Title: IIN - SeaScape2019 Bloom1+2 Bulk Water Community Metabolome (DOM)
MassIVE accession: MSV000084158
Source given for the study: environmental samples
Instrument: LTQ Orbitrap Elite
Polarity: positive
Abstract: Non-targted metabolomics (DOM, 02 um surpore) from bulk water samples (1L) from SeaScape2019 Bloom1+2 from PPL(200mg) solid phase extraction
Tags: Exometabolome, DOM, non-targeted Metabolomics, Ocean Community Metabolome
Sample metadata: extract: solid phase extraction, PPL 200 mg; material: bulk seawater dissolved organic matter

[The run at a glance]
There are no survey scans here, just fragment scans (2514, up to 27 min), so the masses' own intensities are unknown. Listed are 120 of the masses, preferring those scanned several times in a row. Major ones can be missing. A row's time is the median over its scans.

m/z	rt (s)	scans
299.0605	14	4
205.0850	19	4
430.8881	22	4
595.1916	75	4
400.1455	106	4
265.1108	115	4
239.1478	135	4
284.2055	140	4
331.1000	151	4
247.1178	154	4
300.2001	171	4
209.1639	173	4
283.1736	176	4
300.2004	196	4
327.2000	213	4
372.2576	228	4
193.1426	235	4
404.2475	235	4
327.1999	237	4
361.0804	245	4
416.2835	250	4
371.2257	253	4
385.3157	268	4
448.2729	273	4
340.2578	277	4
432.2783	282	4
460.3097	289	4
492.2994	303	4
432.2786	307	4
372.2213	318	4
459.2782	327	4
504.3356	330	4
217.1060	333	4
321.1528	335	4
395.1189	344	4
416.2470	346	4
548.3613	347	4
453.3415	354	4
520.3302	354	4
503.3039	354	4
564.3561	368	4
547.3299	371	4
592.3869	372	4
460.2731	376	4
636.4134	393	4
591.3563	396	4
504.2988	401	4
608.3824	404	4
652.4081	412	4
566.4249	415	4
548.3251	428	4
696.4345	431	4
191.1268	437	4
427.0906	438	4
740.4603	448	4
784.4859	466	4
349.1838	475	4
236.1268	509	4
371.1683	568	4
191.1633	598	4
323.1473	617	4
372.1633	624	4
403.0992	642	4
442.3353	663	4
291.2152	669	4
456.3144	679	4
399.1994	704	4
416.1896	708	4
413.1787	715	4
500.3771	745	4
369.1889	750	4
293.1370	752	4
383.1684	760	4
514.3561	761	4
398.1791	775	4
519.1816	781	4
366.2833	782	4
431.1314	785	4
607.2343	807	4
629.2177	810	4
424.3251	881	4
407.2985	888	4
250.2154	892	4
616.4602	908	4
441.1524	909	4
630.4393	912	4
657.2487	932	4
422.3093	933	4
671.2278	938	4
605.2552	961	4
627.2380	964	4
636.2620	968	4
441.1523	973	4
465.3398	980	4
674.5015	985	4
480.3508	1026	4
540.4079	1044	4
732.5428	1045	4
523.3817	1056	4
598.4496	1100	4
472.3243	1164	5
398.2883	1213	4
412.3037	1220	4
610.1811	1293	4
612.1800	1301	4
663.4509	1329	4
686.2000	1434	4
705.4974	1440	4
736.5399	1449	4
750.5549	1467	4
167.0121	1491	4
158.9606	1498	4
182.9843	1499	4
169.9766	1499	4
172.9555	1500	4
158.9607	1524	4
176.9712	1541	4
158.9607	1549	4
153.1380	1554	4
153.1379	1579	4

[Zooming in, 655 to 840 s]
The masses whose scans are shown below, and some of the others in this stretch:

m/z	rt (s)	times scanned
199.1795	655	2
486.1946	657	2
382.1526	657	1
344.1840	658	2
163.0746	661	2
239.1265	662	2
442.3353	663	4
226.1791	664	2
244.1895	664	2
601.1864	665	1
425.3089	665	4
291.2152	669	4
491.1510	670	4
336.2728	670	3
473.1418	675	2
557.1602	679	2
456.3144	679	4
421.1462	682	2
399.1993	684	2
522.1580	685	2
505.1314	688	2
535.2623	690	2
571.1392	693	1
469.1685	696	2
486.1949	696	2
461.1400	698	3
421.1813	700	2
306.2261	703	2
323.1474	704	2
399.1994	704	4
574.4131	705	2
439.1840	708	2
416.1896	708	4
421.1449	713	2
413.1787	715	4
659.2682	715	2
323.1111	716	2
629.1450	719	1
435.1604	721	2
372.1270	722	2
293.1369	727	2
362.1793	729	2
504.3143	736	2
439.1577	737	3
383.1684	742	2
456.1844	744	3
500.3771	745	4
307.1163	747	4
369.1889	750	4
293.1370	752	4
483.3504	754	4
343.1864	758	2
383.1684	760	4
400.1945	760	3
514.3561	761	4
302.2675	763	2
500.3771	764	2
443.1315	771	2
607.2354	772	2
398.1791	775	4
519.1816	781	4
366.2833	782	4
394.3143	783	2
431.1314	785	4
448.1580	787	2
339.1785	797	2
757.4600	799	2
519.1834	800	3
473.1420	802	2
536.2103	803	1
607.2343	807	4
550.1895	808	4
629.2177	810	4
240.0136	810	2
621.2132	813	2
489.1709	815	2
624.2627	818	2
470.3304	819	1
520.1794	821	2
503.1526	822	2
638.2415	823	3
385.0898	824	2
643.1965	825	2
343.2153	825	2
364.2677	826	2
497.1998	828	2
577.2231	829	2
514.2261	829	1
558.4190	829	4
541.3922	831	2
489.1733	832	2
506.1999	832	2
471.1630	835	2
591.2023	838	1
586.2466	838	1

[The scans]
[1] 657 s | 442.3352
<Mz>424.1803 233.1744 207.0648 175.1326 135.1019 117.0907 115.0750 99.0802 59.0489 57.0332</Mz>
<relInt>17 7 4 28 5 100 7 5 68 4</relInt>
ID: Likely PPG (7), CC(O)COC(C)COC(C)COC(C)COC(C)COC(C)COC(C)CO (C21H44O8, [M+NH4]+). Estimated probability 0.84.
Structure candidates for C21H44O8 [M+NH4]+, most likely first:
- PPG (7), CC(O)COC(C)COC(C)COC(C)COC(C)COC(C)COC(C)CO 0.84
- CC(O)COCC(C)OCC(C)OCC(C)OCC(C)OCC(C)OCC(C)O 0.03
- not listed 0.13
Peaks:
- 59.0489 = C3H7O+
- 99.0802 = C6H11O+
- 115.0750 = C6H11O2+
- 117.0907 = C6H13O2+
- 135.1019 = C6H15O3+
- 175.1326 = C9H19O3+
- 233.1744 = C12H25O4+

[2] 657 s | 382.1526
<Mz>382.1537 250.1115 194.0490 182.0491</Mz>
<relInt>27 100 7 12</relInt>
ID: Likely CSc1nc(NCC=C(C)C)c2ncn(C3OC(CO)C(O)C3O)c2n1 (C16H23N5O4S, [M+H]+). Estimated probability 0.73.
Structure candidates for C16H23N5O4S [M+H]+, most likely first:
- CSc1nc(NCC=C(C)C)c2ncn(C3OC(CO)C(O)C3O)c2n1 0.73
- not listed 0.27
Peaks:
- 182.0491 = C6H8N5S+
- 194.0490 = C7H8N5S+ (C9H16O4 lost)
- 250.1115 = C11H16N5S+ (*n1cnc2c(NCC=C(C)C)nc(SC)nc21)
- 382.1537 = C16H24N5O4S+ precursor

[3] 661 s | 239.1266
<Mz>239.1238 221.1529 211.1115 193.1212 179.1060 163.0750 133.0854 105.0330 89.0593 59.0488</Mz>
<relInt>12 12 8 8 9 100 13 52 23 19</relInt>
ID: C13H19O4+; most likely C13H18O4 as [M+H]+. No structure assigned. A better scan would help confirm this. Estimated probability 0.88.
Structure candidates for C13H18O4 [M+H]+, most likely first:
- 1-(2-hydroxypropoxy)propan-2-yl benzoate, CC(O)COCC(C)OC(=O)c1ccccc1 0.07
- 1-(1-hydroxypropan-2-yloxy)propan-2-yl benzoate, CC(CO)OCC(C)OC(=O)c1ccccc1 0.04
- not listed 0.89
Peaks:
- 59.0488 = C3H7O+ (C10H12O3 lost)
- 89.0593 = C4H9O2+ (C9H10O2 lost)
- 105.0330 = C7H5O+ (C6H14O3 lost)
- 133.0854 = C6H13O3+ (C7H6O lost)
- 163.0750 = C10H11O2+ (C3H8O2 lost)
- 179.1060 = C11H15O2+ (C2H4O2 lost)
- 193.1212 = C12H17O2+ (CH2O2 lost)

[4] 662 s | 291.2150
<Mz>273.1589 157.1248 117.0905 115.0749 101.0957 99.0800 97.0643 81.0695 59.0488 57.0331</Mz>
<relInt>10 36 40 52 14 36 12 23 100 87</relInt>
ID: [M+H]+ of C15H30O5; a weak lead is C=CCOCC(C)OCC(C)OCC(C)OCC(C)O or something close to it. Estimated probability 0.51.
Structure candidates for C15H30O5 [M+H]+, most likely first:
- C=CCOCC(C)OCC(C)OCC(C)OCC(C)O 0.40
- 2-[2-[2-(2-prop-2-enoxypropoxy)propoxy]propoxy]propan-1-ol, C=CCOC(C)COC(C)COC(C)COC(C)CO 0.18
- not listed 0.42
Peaks:
- 57.0331 = C3H5O+
- 59.0488 = C3H7O+
- 81.0695 = C6H9+
- 97.0643 = C6H9O+
- 99.0800 = C6H11O+ (C9H20O4 lost)
- 101.0957 = C6H13O+ (C9H18O4 lost)
- 115.0749 = C6H11O2+ (C9H20O3 lost)
- 117.0905 = C6H13O2+ (C9H18O3 lost)

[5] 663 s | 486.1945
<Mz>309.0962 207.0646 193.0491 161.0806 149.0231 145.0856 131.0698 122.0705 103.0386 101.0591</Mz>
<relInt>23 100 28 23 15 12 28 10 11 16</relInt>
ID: C22H32NO11+; most likely C22H28O11 as [M+NH4]+. No structure assigned. Estimated probability 0.82.
Peaks:
- 101.0591 = C5H9O2+
- 103.0386 = C4H7O3+
- 131.0698 = C6H11O3+
- 145.0856 = C7H13O3+
- 149.0231 = C8H5O3+
- 161.0806 = C7H13O4+
- 193.0491 = C10H9O4+
- 207.0646 = C11H11O4+
- 309.0962 = C15H17O7+ (C7H15NO4 lost)

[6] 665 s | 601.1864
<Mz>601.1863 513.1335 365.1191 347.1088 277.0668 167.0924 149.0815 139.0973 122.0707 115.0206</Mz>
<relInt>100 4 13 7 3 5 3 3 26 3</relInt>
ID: [M+Na]+ of C28H34O13; best candidate, uncertain: O=C(OCCOCCO)c1ccccc1C(=O)OCCOCCOC(=O)c1ccccc1C(=O)OCCOCCO. A better scan would help confirm this. Estimated probability 0.66.
Structure candidates for C28H34O13 [M+Na]+, most likely first:
- O=C(OCCOCCO)c1ccccc1C(=O)OCCOCCOC(=O)c1ccccc1C(=O)OCCOCCO 0.66
- not listed 0.34
Peaks:
- 277.0668 = C12H14NaO6+
- 347.1088 = C16H20NaO7+
- 365.1191 = C16H22NaO8+
- 601.1863 = C28H34NaO13+ precursor

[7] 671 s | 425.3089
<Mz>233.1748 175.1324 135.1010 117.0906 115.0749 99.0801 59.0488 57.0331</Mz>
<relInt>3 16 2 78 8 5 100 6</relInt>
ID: This mass peaks at the same time as that of scan 1, and the two masses fit one molecule, C21H44O8, as [M+NH4]+ there and [M+H]+ here. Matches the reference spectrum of PPG (7). Formula C21H44O8, ion [M+H]+, structure CC(O)COC(C)COC(C)COC(C)COC(C)COC(C)COC(C)CO.
Peaks:
- 57.0331 = C3H5O+
- 59.0488 = C3H7O+
- 99.0801 = C6H11O+
- 115.0749 = C6H11O2+
- 117.0906 = C6H13O2+
- 175.1324 = C9H19O3+
- 233.1748 = C12H25O4+ (C9H20O4 lost)

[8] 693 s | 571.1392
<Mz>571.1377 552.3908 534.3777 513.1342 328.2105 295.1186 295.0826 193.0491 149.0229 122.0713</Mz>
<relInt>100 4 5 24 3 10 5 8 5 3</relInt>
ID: C26H28NaO13+; most likely C26H28O13 as [M+Na]+. No structure assigned. Another ion of the same compound would help confirm this. Estimated probability 0.88.
Peaks:
- 122.0713 = C8H10O+•
- 149.0229 = C8H5O3+
- 193.0491 = C10H9O4+
- 513.1342 = C24H26NaO11+ (C2H2O2 lost)
- 571.1377 = C26H28NaO13+ precursor

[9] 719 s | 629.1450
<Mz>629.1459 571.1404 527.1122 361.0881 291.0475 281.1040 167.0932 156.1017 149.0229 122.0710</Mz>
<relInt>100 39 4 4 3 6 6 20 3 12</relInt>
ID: The ion is C28H30NaO15+. Another ion of the same compound would help confirm this.

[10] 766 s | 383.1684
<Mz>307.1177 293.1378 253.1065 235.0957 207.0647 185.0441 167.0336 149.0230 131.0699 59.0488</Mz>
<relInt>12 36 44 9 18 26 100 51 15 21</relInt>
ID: C19H27O8+; most likely C19H26O8 as [M+H]+. No structure assigned. Estimated probability 0.74.
Peaks:
- 59.0488 = C3H7O+
- 131.0699 = C6H11O3+
- 149.0230 = C8H5O3+
- 167.0336 = C8H7O4+
- 185.0441 = C8H9O5+ (C11H18O3 lost)
- 207.0647 = C11H11O4+ (C8H16O4 lost)
- 235.0957 = C13H15O4+ (C6H12O4 lost)
- 253.1065 = C13H17O5+ (C6H10O3 lost)
- 293.1378 = C16H21O5+ (C3H6O3 lost)
- 307.1177 = C16H19O6+ (C3H8O2 lost)

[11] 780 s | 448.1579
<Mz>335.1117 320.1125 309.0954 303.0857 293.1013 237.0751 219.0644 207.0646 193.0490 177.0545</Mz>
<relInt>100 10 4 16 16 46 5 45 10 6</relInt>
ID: Ion formula probably C22H26NO9+. Estimated probability 0.67.
Peaks:
- 177.0545 = C10H9O3+
- 193.0490 = C10H9O4+
- 207.0646 = C11H11O4+
- 219.0644 = C12H11O4+
- 237.0751 = C12H13O5+
- 293.1013 = C15H17O6+ (C7H9NO3 lost)
- 303.0857 = C16H15O6+ (C6H11NO3 lost)
- 320.1125 = C16H18NO6+ (C6H8O3 lost)
- 335.1117 = C17H19O7+ (C5H7NO2 lost)

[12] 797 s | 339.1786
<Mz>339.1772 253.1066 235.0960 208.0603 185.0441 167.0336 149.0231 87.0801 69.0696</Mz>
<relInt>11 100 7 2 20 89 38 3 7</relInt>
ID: The ion is C18H27O6+. Estimated probability 1.00.
Peaks:
- 69.0696 = C5H9+
- 149.0231 = C8H5O3+ (C10H22O3 lost)
- 167.0336 = C8H7O4+ (C10H20O2 lost)
- 185.0441 = C8H9O5+ (C10H18O lost)
- 235.0960 = C13H15O4+ (C5H12O2 lost)
- 253.1066 = C13H17O5+ (C5H10O lost)
- 339.1772 = C18H27O6+ precursor

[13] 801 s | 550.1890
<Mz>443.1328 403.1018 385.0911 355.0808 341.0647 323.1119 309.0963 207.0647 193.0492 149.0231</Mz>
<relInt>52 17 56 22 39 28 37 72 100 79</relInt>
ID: C26H32NO12+; most likely C26H28O12 as [M+NH4]+. No structure assigned. Estimated probability 0.98.
Peaks:
- 149.0231 = C8H5O3+
- 193.0492 = C10H9O4+
- 207.0647 = C11H11O4+
- 309.0963 = C15H17O7+
- 323.1119 = C16H19O7+
- 341.0647 = C18H13O7+
- 355.0808 = C19H15O7+ (C7H17NO5 lost)
- 385.0911 = C20H17O8+ (C6H15NO4 lost)
- 403.1018 = C20H19O9+ (C6H13NO3 lost)
- 443.1328 = C23H23O9+ (C3H9NO3 lost)

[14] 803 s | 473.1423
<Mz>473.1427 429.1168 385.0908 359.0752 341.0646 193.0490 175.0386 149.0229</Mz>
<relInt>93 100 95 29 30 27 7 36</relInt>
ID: The ion is C24H25O10+. Estimated probability 0.96. Class: Carboxylic acids and derivatives.
Peaks:
- 149.0229 = C8H5O3+
- 175.0386 = C10H7O3+
- 193.0490 = C10H9O4+
- 341.0646 = C18H13O7+ (C6H12O3 lost)
- 359.0752 = C18H15O8+ (C6H10O2 lost)
- 385.0908 = C20H17O8+ (C4H8O2 lost)
- 429.1168 = C22H21O9+ (C2H4O lost)
- 473.1427 = C24H25O10+ precursor

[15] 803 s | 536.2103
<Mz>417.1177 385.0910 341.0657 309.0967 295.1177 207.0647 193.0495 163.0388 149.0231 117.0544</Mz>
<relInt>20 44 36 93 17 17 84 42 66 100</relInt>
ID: C26H34NO11+; most likely C26H30O11 as [M+NH4]+. No structure assigned. Estimated probability 0.95.
Peaks:
- 117.0544 = C5H9O3+
- 149.0231 = C8H5O3+
- 163.0388 = C9H7O3+
- 193.0495 = C10H9O4+
- 207.0647 = C11H11O4+
- 295.1177 = C15H19O6+
- 309.0967 = C15H17O7+
- 417.1177 = C21H21O9+ (C5H13NO2 lost)

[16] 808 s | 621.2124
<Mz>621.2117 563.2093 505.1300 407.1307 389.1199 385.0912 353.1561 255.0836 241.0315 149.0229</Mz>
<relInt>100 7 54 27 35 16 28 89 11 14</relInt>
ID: C28H38NaO14+; most likely C28H38O14 as [M+Na]+. No structure assigned. Estimated probability 0.92.
Peaks:
- 149.0229 = C8H5O3+
- 241.0315 = C8H10NaO7+
- 255.0836 = C10H16NaO6+
- 353.1561 = C16H26NaO7+
- 389.1199 = C18H22NaO8+
- 407.1307 = C18H24NaO9+
- 505.1300 = C22H26NaO12+ (C6H12O2 lost)
- 621.2117 = C28H38NaO14+ precursor

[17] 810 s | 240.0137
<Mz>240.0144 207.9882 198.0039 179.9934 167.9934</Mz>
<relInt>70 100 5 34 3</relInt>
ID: Likely methyl 2-(1,3-benzothiazol-2-ylsulfanyl)acetate, COC(=O)CSc1nc2ccccc2s1 (C10H9NO2S2, [M+H]+). Estimated probability 0.80.
Structure candidates for C10H9NO2S2 [M+H]+, most likely first:
- methyl 2-(1,3-benzothiazol-2-ylsulfanyl)acetate, COC(=O)CSc1nc2ccccc2s1 0.80
- not listed 0.20
Peaks:
- 179.9934 = C8H6NS2+ (*CSc1nc2ccccc2s1)
- 198.0039 = C8H8NOS2+ (C2H2O lost)
- 207.9882 = C9H6NOS2+ (CH4O lost)
- 240.0144 = C10H10NO2S2+ precursor

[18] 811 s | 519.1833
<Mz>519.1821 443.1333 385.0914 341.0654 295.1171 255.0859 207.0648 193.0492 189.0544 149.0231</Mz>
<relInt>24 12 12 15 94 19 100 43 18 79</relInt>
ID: Appears at about the same time as scan 15, and together they fit one molecule, C26H30O11, as [M+NH4]+ there and [M+H]+ here. The ion is then C26H31O11+.
Peaks:
- 149.0231 = C8H5O3+
- 189.0544 = C11H9O3+
- 193.0492 = C10H9O4+
- 207.0648 = C11H11O4+
- 255.0859 = C12H15O6+
- 295.1171 = C15H19O6+
- 341.0654 = C18H13O7+ (C8H18O4 lost)
- 385.0914 = C20H17O8+ (C6H14O3 lost)
- 443.1333 = C23H23O9+ (C3H8O2 lost)
- 519.1821 = C26H31O11+ precursor

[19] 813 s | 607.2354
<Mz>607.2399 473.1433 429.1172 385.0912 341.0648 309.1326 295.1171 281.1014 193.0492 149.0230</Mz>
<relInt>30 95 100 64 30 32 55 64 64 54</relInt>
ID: Formula candidates: C30H39O13+, score 0.87. The first would be C30H38O13 as [M+H]+. Assuming C30H39O13+: fragment formulas: 473.1433 C24H25O10+, 429.1172 C22H21O9+, 385.0912 C20H17O8+, 341.0648 C18H13O7+, 309.1326 C16H21O6+, 295.1171 C15H19O6+, 281.1014 C14H17O6+, 193.0492 C10H9O4+, 149.0230 C8H5O3+.

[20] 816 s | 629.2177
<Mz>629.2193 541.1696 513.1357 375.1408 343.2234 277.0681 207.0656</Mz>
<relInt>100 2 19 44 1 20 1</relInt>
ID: C30H38NaO13+; most likely C30H38O13 as [M+Na]+. No structure assigned. Estimated probability 0.70.
Peaks:
- 277.0681 = C12H14NaO6+
- 375.1408 = C18H24NaO7+
- 513.1357 = C24H26NaO11+ (C6H12O2 lost)
- 541.1696 = C28H29O11+
- 629.2193 = C30H38NaO13+ precursor

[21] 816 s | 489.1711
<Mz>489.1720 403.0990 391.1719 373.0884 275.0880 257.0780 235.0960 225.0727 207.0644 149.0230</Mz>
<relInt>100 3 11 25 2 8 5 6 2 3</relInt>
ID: C23H30NaO10+; most likely C23H30O10 as [M+Na]+. No structure assigned. Estimated probability 0.94.
Peaks:
- 149.0230 = C8H5O3+
- 207.0644 = C11H11O4+
- 225.0727 = C9H14NaO5+
- 235.0960 = C13H15O4+
- 257.0780 = C13H14NaO4+
- 275.0880 = C13H16NaO5+
- 373.0884 = C17H18NaO8+ (C6H12O2 lost)
- 391.1719 = C19H28NaO7+ (C4H2O3 lost)
- 403.0990 = C18H20NaO9+ (C5H10O lost)
- 489.1720 = C23H30NaO10+ precursor

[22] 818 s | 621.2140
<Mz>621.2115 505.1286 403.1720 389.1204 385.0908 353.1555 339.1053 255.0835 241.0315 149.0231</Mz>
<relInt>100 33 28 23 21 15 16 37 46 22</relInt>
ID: C28H38NaO14+; most likely C28H38O14 as [M+Na]+. No structure assigned. A better scan would help confirm this. Estimated probability 0.73.
Peaks:
- 149.0231 = C8H5O3+
- 241.0315 = C8H10NaO7+
- 255.0835 = C10H16NaO6+
- 353.1555 = C16H26NaO7+
- 389.1204 = C18H22NaO8+
- 403.1720 = C20H28NaO7+
- 621.2115 = C28H38NaO14+ precursor

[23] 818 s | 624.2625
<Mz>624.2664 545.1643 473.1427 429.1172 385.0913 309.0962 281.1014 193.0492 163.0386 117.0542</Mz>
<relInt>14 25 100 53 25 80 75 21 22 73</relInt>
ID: Ion formula probably C30H42NO13+. Another ion of the same compound would help confirm this. Estimated probability 0.69.
Peaks:
- 117.0542 = C5H9O3+
- 163.0386 = C9H7O3+
- 193.0492 = C10H9O4+
- 281.1014 = C14H17O6+
- 309.0962 = C15H17O7+
- 624.2664 = C30H42NO13+ precursor

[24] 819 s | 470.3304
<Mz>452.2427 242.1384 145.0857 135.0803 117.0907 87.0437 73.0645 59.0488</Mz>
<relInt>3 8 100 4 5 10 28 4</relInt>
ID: C22H48NO9+; most likely C22H44O9 as [M+NH4]+. No structure assigned. Estimated probability 0.88.
Peaks:
- 73.0645 = C4H9O+
- 87.0437 = C4H7O2+
- 117.0907 = C6H13O2+
- 135.0803 = C9H11O+
- 145.0857 = C7H13O3+
- 242.1384 = C12H20NO4+

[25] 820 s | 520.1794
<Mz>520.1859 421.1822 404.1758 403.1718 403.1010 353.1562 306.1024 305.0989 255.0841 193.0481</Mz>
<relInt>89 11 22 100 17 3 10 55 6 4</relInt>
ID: The ion is C25H30NO11+. A better scan would help confirm this.

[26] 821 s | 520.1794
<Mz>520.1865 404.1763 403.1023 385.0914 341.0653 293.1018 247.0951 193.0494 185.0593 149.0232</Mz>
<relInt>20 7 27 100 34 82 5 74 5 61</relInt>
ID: C25H30NO11+; most likely C25H26O11 as [M+NH4]+. No structure assigned. Estimated probability 0.97.
Peaks:
- 149.0232 = C8H5O3+
- 185.0593 = C12H9O2+
- 193.0494 = C10H9O4+
- 247.0951 = C14H15O4+
- 293.1018 = C15H17O6+
- 341.0653 = C18H13O7+ (C7H17NO4 lost)
- 385.0914 = C20H17O8+ (C5H13NO3 lost)
- 403.1023 = C20H19O9+ (C5H11NO2 lost)

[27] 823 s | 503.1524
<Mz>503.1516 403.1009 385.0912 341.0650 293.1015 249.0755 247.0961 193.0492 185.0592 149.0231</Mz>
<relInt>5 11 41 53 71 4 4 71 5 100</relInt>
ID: Appears at about the same time as scan 26, and together they fit one molecule, C25H26O11, as [M+NH4]+ there and [M+H]+ here. That would make the ion C25H27O11+.
Peaks:
- 149.0231 = C8H5O3+
- 185.0592 = C12H9O2+
- 193.0492 = C10H9O4+
- 247.0961 = C14H15O4+
- 293.1015 = C15H17O6+
- 341.0650 = C18H13O7+ (C7H14O4 lost)
- 385.0912 = C20H17O8+ (C5H10O3 lost)
- 403.1009 = C20H19O9+ (C5H8O2 lost)
- 503.1516 = C25H27O11+ precursor

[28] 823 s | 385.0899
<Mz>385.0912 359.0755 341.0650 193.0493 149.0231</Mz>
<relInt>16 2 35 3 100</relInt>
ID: The ion is C20H17O8+. Estimated probability 0.97.
Peaks:
- 149.0231 = C8H5O3+
- 341.0650 = C18H13O7+ (C2H4O lost)
- 385.0912 = C20H17O8+ precursor

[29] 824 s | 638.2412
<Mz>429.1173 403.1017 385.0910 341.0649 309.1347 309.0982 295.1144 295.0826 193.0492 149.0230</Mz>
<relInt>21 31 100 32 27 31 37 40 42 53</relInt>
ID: Ion formula probably C30H40NO14+. Estimated probability 0.84.
Peaks:
- 149.0230 = C8H5O3+
- 193.0492 = C10H9O4+
- 295.0826 = C17H13NO4+•
- 309.0982 = C18H15NO4+•
- 309.1347 = C19H19NO3+•
- 341.0649 = C18H13O7+
- 385.0910 = C20H17O8+
- 403.1017 = C20H19O9+
- 429.1173 = C22H21O9+

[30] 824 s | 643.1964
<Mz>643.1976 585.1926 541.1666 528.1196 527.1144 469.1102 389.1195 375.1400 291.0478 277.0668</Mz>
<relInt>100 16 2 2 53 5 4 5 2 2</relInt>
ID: C30H36NaO14+; most likely C30H36O14 as [M+Na]+. No structure assigned. Estimated probability 0.91.
Peaks:
- 375.1400 = C18H24NaO7+
- 389.1195 = C18H22NaO8+
- 469.1102 = C22H22NaO10+ (C8H14O4 lost)
- 527.1144 = C24H24NaO12+ (C6H12O2 lost)
- 585.1926 = C28H34NaO12+ (C2H2O2 lost)
- 643.1976 = C30H36NaO14+ precursor

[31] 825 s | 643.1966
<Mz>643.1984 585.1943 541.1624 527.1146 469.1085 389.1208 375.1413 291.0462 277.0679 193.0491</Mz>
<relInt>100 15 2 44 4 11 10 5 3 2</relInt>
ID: C30H36NaO14+; most likely C30H36O14 as [M+Na]+. No structure assigned. Estimated probability 0.90.
Peaks:
- 193.0491 = C10H9O4+
- 277.0679 = C12H14NaO6+
- 291.0462 = C12H12NaO7+
- 375.1413 = C18H24NaO7+
- 389.1208 = C18H22NaO8+
- 469.1085 = C22H22NaO10+ (C8H14O4 lost)
- 527.1146 = C24H24NaO12+ (C6H12O2 lost)
- 643.1984 = C30H36NaO14+ precursor

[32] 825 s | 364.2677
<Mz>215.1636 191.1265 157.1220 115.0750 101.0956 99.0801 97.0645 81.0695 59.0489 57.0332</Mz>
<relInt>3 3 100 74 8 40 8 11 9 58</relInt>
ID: C18H38NO6+; most likely C18H34O6 as [M+NH4]+. No structure assigned. Estimated probability 0.99.
Peaks:
- 57.0332 = C3H5O+
- 59.0489 = C3H7O+
- 81.0695 = C6H9+
- 97.0645 = C6H9O+
- 99.0801 = C6H11O+
- 101.0956 = C6H13O+
- 115.0750 = C6H11O2+
- 157.1220 = C9H17O2+

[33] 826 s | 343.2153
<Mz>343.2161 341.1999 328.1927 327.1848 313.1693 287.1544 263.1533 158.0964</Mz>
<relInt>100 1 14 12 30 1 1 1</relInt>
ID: The ion is C24H27N2+. Estimated probability 1.00.
Peaks:
- 313.1693 = C22H21N2+ (C2H6 lost)
- 327.1848 = C23H23N2+ (CH4 lost)
- 328.1927 = C23H24N2+•
- 343.2161 = C24H27N2+ precursor

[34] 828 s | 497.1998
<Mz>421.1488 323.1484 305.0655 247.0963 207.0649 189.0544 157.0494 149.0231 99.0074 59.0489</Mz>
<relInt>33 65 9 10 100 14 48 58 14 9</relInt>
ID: The ion is C24H33O11+. Estimated probability 0.93.
Peaks:
- 59.0489 = C3H7O+
- 99.0074 = C4H3O3+
- 149.0231 = C8H5O3+
- 157.0494 = C7H9O4+
- 189.0544 = C11H9O3+
- 207.0649 = C11H11O4+
- 247.0963 = C14H15O4+
- 305.0655 = C15H13O7+ (C9H20O4 lost)
- 323.1484 = C17H23O6+ (C7H10O5 lost)
- 421.1488 = C21H25O9+ (C3H8O2 lost)

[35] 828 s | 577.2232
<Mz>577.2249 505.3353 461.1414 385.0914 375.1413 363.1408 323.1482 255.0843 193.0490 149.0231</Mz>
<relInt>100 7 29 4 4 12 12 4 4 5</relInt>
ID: C27H38NaO12+; most likely C27H38O12 as [M+Na]+. No structure assigned. Estimated probability 0.89.
Peaks:
- 149.0231 = C8H5O3+
- 193.0490 = C10H9O4+
- 323.1482 = C17H23O6+
- 363.1408 = C17H24NaO7+
- 375.1413 = C18H24NaO7+
- 461.1414 = C21H26NaO10+ (C6H12O2 lost)
- 577.2249 = C27H38NaO12+ precursor

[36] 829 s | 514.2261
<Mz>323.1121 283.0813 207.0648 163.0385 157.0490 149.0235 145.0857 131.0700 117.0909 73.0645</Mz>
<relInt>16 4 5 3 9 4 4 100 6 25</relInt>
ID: Ion formula probably C24H36NO11+. Estimated probability 0.53.
Peaks:
- 73.0645 = C4H9O+
- 117.0909 = C6H13O2+
- 131.0700 = C6H11O3+
- 145.0857 = C7H13O3+
- 149.0235 = C8H5O3+
- 157.0490 = C7H9O4+
- 207.0648 = C11H11O4+
- 323.1121 = C16H19O7+ (C8H17NO4 lost)

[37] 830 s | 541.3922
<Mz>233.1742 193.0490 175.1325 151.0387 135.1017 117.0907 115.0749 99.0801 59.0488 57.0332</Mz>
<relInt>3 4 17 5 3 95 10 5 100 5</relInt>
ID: Neutral formula C27H56O10 ([M+H]+); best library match PPG (9), SMILES CC(O)COC(C)COC(C)COC(C)COC(C)COC(C)COC(C)COC(C)COC(C)CO.
Peaks:
- 57.0332 = C3H5O+
- 59.0488 = C3H7O+
- 99.0801 = C6H11O+
- 115.0749 = C6H11O2+
- 117.0907 = C6H13O2+
- 175.1325 = C9H19O3+
- 233.1742 = C12H25O4+

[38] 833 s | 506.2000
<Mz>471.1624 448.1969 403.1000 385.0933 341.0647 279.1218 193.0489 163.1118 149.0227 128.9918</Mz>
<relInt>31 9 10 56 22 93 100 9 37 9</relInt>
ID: C25H32NO10+; most likely C25H28O10 as [M+NH4]+. No structure assigned. Estimated probability 0.91.
Peaks:
- 149.0227 = C8H5O3+
- 163.1118 = C11H15O+
- 193.0489 = C10H9O4+
- 279.1218 = C15H19O5+
- 471.1624 = C25H27O9+ (H2O + NH3 lost)

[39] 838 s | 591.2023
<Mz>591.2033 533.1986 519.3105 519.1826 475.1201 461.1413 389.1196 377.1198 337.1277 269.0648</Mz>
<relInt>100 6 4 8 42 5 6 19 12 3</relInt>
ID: C27H36NaO13+; most likely C27H36O13 as [M+Na]+. No structure assigned. Estimated probability 0.95.
Peaks:
- 269.0648 = C12H13O7+
- 337.1277 = C17H21O7+
- 377.1198 = C17H22NaO8+
- 389.1196 = C18H22NaO8+
- 461.1413 = C21H26NaO10+ (C6H10O3 lost)
- 475.1201 = C21H24NaO11+ (C6H12O2 lost)
- 519.1826 = C24H32NaO11+ (C3H4O2 lost)
- 533.1986 = C25H34NaO11+ (C2H2O2 lost)
- 591.2033 = C27H36NaO13+ precursor

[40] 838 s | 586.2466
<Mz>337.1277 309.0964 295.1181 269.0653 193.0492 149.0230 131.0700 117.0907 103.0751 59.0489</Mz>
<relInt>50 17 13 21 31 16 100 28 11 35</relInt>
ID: Appears at about the same time as scan 39, and together they fit one molecule, C27H36O13, as [M+Na]+ there and [M+NH4]+ here. So this ion is probably C27H40NO13+.
Peaks:
- 59.0489 = C3H7O+
- 103.0751 = C5H11O2+
- 117.0907 = C6H13O2+
- 131.0700 = C6H11O3+
- 149.0230 = C8H5O3+
- 193.0492 = C10H9O4+
- 269.0653 = C12H13O7+
- 309.0964 = C15H17O7+
- 337.1277 = C17H21O7+

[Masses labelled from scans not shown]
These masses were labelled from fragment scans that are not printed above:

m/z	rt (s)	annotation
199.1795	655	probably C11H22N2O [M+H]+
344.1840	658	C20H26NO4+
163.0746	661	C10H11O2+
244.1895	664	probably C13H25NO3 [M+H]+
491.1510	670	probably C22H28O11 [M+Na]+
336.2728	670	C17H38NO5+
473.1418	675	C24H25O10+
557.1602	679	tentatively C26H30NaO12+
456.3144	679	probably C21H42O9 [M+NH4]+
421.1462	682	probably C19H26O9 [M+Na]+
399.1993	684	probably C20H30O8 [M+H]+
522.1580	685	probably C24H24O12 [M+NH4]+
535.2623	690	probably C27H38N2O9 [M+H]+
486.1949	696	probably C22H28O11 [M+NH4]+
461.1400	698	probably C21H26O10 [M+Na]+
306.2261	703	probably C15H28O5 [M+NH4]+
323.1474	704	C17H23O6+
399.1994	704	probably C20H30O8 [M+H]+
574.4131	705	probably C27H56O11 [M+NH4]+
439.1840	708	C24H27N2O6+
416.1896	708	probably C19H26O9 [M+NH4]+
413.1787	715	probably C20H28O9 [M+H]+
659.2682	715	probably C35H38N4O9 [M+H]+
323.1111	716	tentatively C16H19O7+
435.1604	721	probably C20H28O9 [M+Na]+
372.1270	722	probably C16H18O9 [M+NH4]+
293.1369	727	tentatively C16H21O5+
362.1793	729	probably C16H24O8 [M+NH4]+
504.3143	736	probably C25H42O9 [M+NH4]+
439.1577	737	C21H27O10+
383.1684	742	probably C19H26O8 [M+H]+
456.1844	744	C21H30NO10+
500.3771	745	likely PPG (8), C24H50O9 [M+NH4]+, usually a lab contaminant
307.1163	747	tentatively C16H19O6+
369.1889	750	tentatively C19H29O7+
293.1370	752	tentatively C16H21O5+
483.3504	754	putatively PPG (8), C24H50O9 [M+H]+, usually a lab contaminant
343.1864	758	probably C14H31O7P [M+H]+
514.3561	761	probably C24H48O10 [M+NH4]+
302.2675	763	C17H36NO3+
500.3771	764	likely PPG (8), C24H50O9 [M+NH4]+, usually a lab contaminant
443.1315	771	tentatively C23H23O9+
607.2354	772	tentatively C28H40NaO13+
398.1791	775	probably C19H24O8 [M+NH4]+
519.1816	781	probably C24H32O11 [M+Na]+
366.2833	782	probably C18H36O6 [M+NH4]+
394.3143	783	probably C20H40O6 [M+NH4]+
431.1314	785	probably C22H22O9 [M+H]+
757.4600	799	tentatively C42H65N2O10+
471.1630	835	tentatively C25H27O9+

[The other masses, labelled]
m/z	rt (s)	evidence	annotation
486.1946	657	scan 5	probably C22H28O11 [M+NH4]+
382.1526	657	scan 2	likely CSc1nc(NCC=C(C)C)c2ncn(C3OC(CO)C(O)C3O)c2n1, C16H23N5O4S [M+H]+
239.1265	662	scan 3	probably C13H18O4 [M+H]+
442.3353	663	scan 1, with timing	probably [M+NH4]+ of the molecule that gives 425.3089 (putatively PPG (7)), usually a lab contaminant
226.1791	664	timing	probably [M+H-H2O]+ of the molecule that gives 244.1895 (C13H25NO3)
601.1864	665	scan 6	tentatively O=C(OCCOCCO)c1ccccc1C(=O)OCCOCCOC(=O)c1ccccc1C(=O)OCCOCCO, C28H34O13 [M+Na]+, usually a lab contaminant
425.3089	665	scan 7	putatively PPG (7), C21H44O8 [M+H]+, usually a lab contaminant
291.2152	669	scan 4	tentatively C=CCOCC(C)OCC(C)OCC(C)OCC(C)O or an isomer, C15H30O5 [M+H]+, usually a lab contaminant
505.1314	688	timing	probably [M+H]+ of the molecule that gives 522.1580 (C24H24O12)
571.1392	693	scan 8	probably C26H28O13 [M+Na]+
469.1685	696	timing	probably [M+H]+ of the molecule that gives 486.1949 (C22H28O11)
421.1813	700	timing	probably [M+Na]+ of the molecule that gives 399.1994 (C20H30O8)
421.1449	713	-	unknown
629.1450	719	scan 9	probably C28H30NaO15+
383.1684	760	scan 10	probably C19H26O8 [M+H]+
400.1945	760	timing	probably [M+NH4]+ of the molecule that gives 383.1684 (C19H26O8)
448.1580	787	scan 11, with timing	probably [M+NH4]+ of the molecule that gives 431.1314 (C22H22O9)
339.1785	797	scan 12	C18H27O6+
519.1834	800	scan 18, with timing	probably [M+H]+ of the molecule that gives 536.2103 (C26H30O11)
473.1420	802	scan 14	C24H25O10+
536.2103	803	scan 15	probably C26H30O11 [M+NH4]+
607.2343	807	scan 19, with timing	probably [M+H]+ of the molecule that gives 629.2177 (C30H38O13)
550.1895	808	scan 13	probably C26H28O12 [M+NH4]+
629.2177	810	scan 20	probably C30H38O13 [M+Na]+
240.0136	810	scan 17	likely methyl 2-(1,3-benzothiazol-2-ylsulfanyl)acetate, C10H9NO2S2 [M+H]+, usually a lab contaminant
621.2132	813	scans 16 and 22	probably C28H38O14 [M+Na]+
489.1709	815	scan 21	probably C23H30O10 [M+Na]+
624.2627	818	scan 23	tentatively C30H42NO13+
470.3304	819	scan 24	probably C22H44O9 [M+NH4]+
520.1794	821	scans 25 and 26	probably C25H26O11 [M+NH4]+
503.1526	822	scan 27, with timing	probably [M+H]+ of the molecule that gives 520.1794 (C25H26O11)
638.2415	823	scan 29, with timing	probably [M+NH4]+ of the molecule that gives 643.1965 (C30H36O14)
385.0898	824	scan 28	C20H17O8+
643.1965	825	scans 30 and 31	probably C30H36O14 [M+Na]+
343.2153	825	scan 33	C24H27N2+
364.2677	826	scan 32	probably C18H34O6 [M+NH4]+
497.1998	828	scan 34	C24H33O11+
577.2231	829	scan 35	probably C27H38O12 [M+Na]+
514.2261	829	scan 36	tentatively C24H36NO11+
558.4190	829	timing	probably [M+NH4]+ of the molecule that gives 541.3922 (putatively PPG (9)), usually a lab contaminant
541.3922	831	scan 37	putatively PPG (9), C27H56O10 [M+H]+, usually a lab contaminant
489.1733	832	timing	probably [M+H]+ of the molecule that gives 506.1999 (C25H28O10)
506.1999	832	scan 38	probably C25H28O10 [M+NH4]+
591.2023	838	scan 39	probably C27H36O13 [M+Na]+
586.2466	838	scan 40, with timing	probably [M+NH4]+ of the molecule that gives 591.2023 (C27H36O13)

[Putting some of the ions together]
- At 664 s, 2 masses probably come from one molecule, C13H25NO3: 244.1895 [M+H]+ and 226.1791 [M+H-H2O]+.
- At 665 s, 2 masses probably come from one molecule, putatively PPG (7) (C21H44O8), usually a lab contaminant: 425.3089 [M+H]+ and 442.3353 [M+NH4]+.
- At 685 s, 2 masses probably come from one molecule, C24H24O12: 522.1580 [M+NH4]+ and 505.1314 [M+H]+.
- At 696 s, 2 masses probably come from one molecule, C22H28O11: 486.1949 [M+NH4]+ and 469.1685 [M+H]+.
- At 704 s, 2 masses probably come from one molecule, C20H30O8: 399.1994 [M+H]+ and 421.1813 [M+Na]+.
- At 760 s, 2 masses probably come from one molecule, C19H26O8: 383.1684 [M+H]+ and 400.1945 [M+NH4]+.
- At 785 s, 2 masses probably come from one molecule, C22H22O9: 431.1314 [M+H]+ and 448.1580 [M+NH4]+.
- At 803 s, 2 masses probably come from one molecule, C26H30O11: 536.2103 [M+NH4]+ and 519.1834 [M+H]+.
- At 810 s, 2 masses probably come from one molecule, C30H38O13: 629.2177 [M+Na]+ and 607.2343 [M+H]+.
- At 821 s, 2 masses probably come from one molecule, C25H26O11: 520.1794 [M+NH4]+ and 503.1526 [M+H]+.
- At 825 s, 2 masses probably come from one molecule, C30H36O14: 643.1965 [M+Na]+ and 638.2415 [M+NH4]+.
- At 831 s, 2 masses probably come from one molecule, putatively PPG (9) (C27H56O10), usually a lab contaminant: 541.3922 [M+H]+ and 558.4190 [M+NH4]+.
- At 832 s, 2 masses probably come from one molecule, C25H28O10: 506.1999 [M+NH4]+ and 489.1733 [M+H]+.
- At 838 s, 2 masses probably come from one molecule, C27H36O13: 591.2023 [M+Na]+ and 586.2466 [M+NH4]+.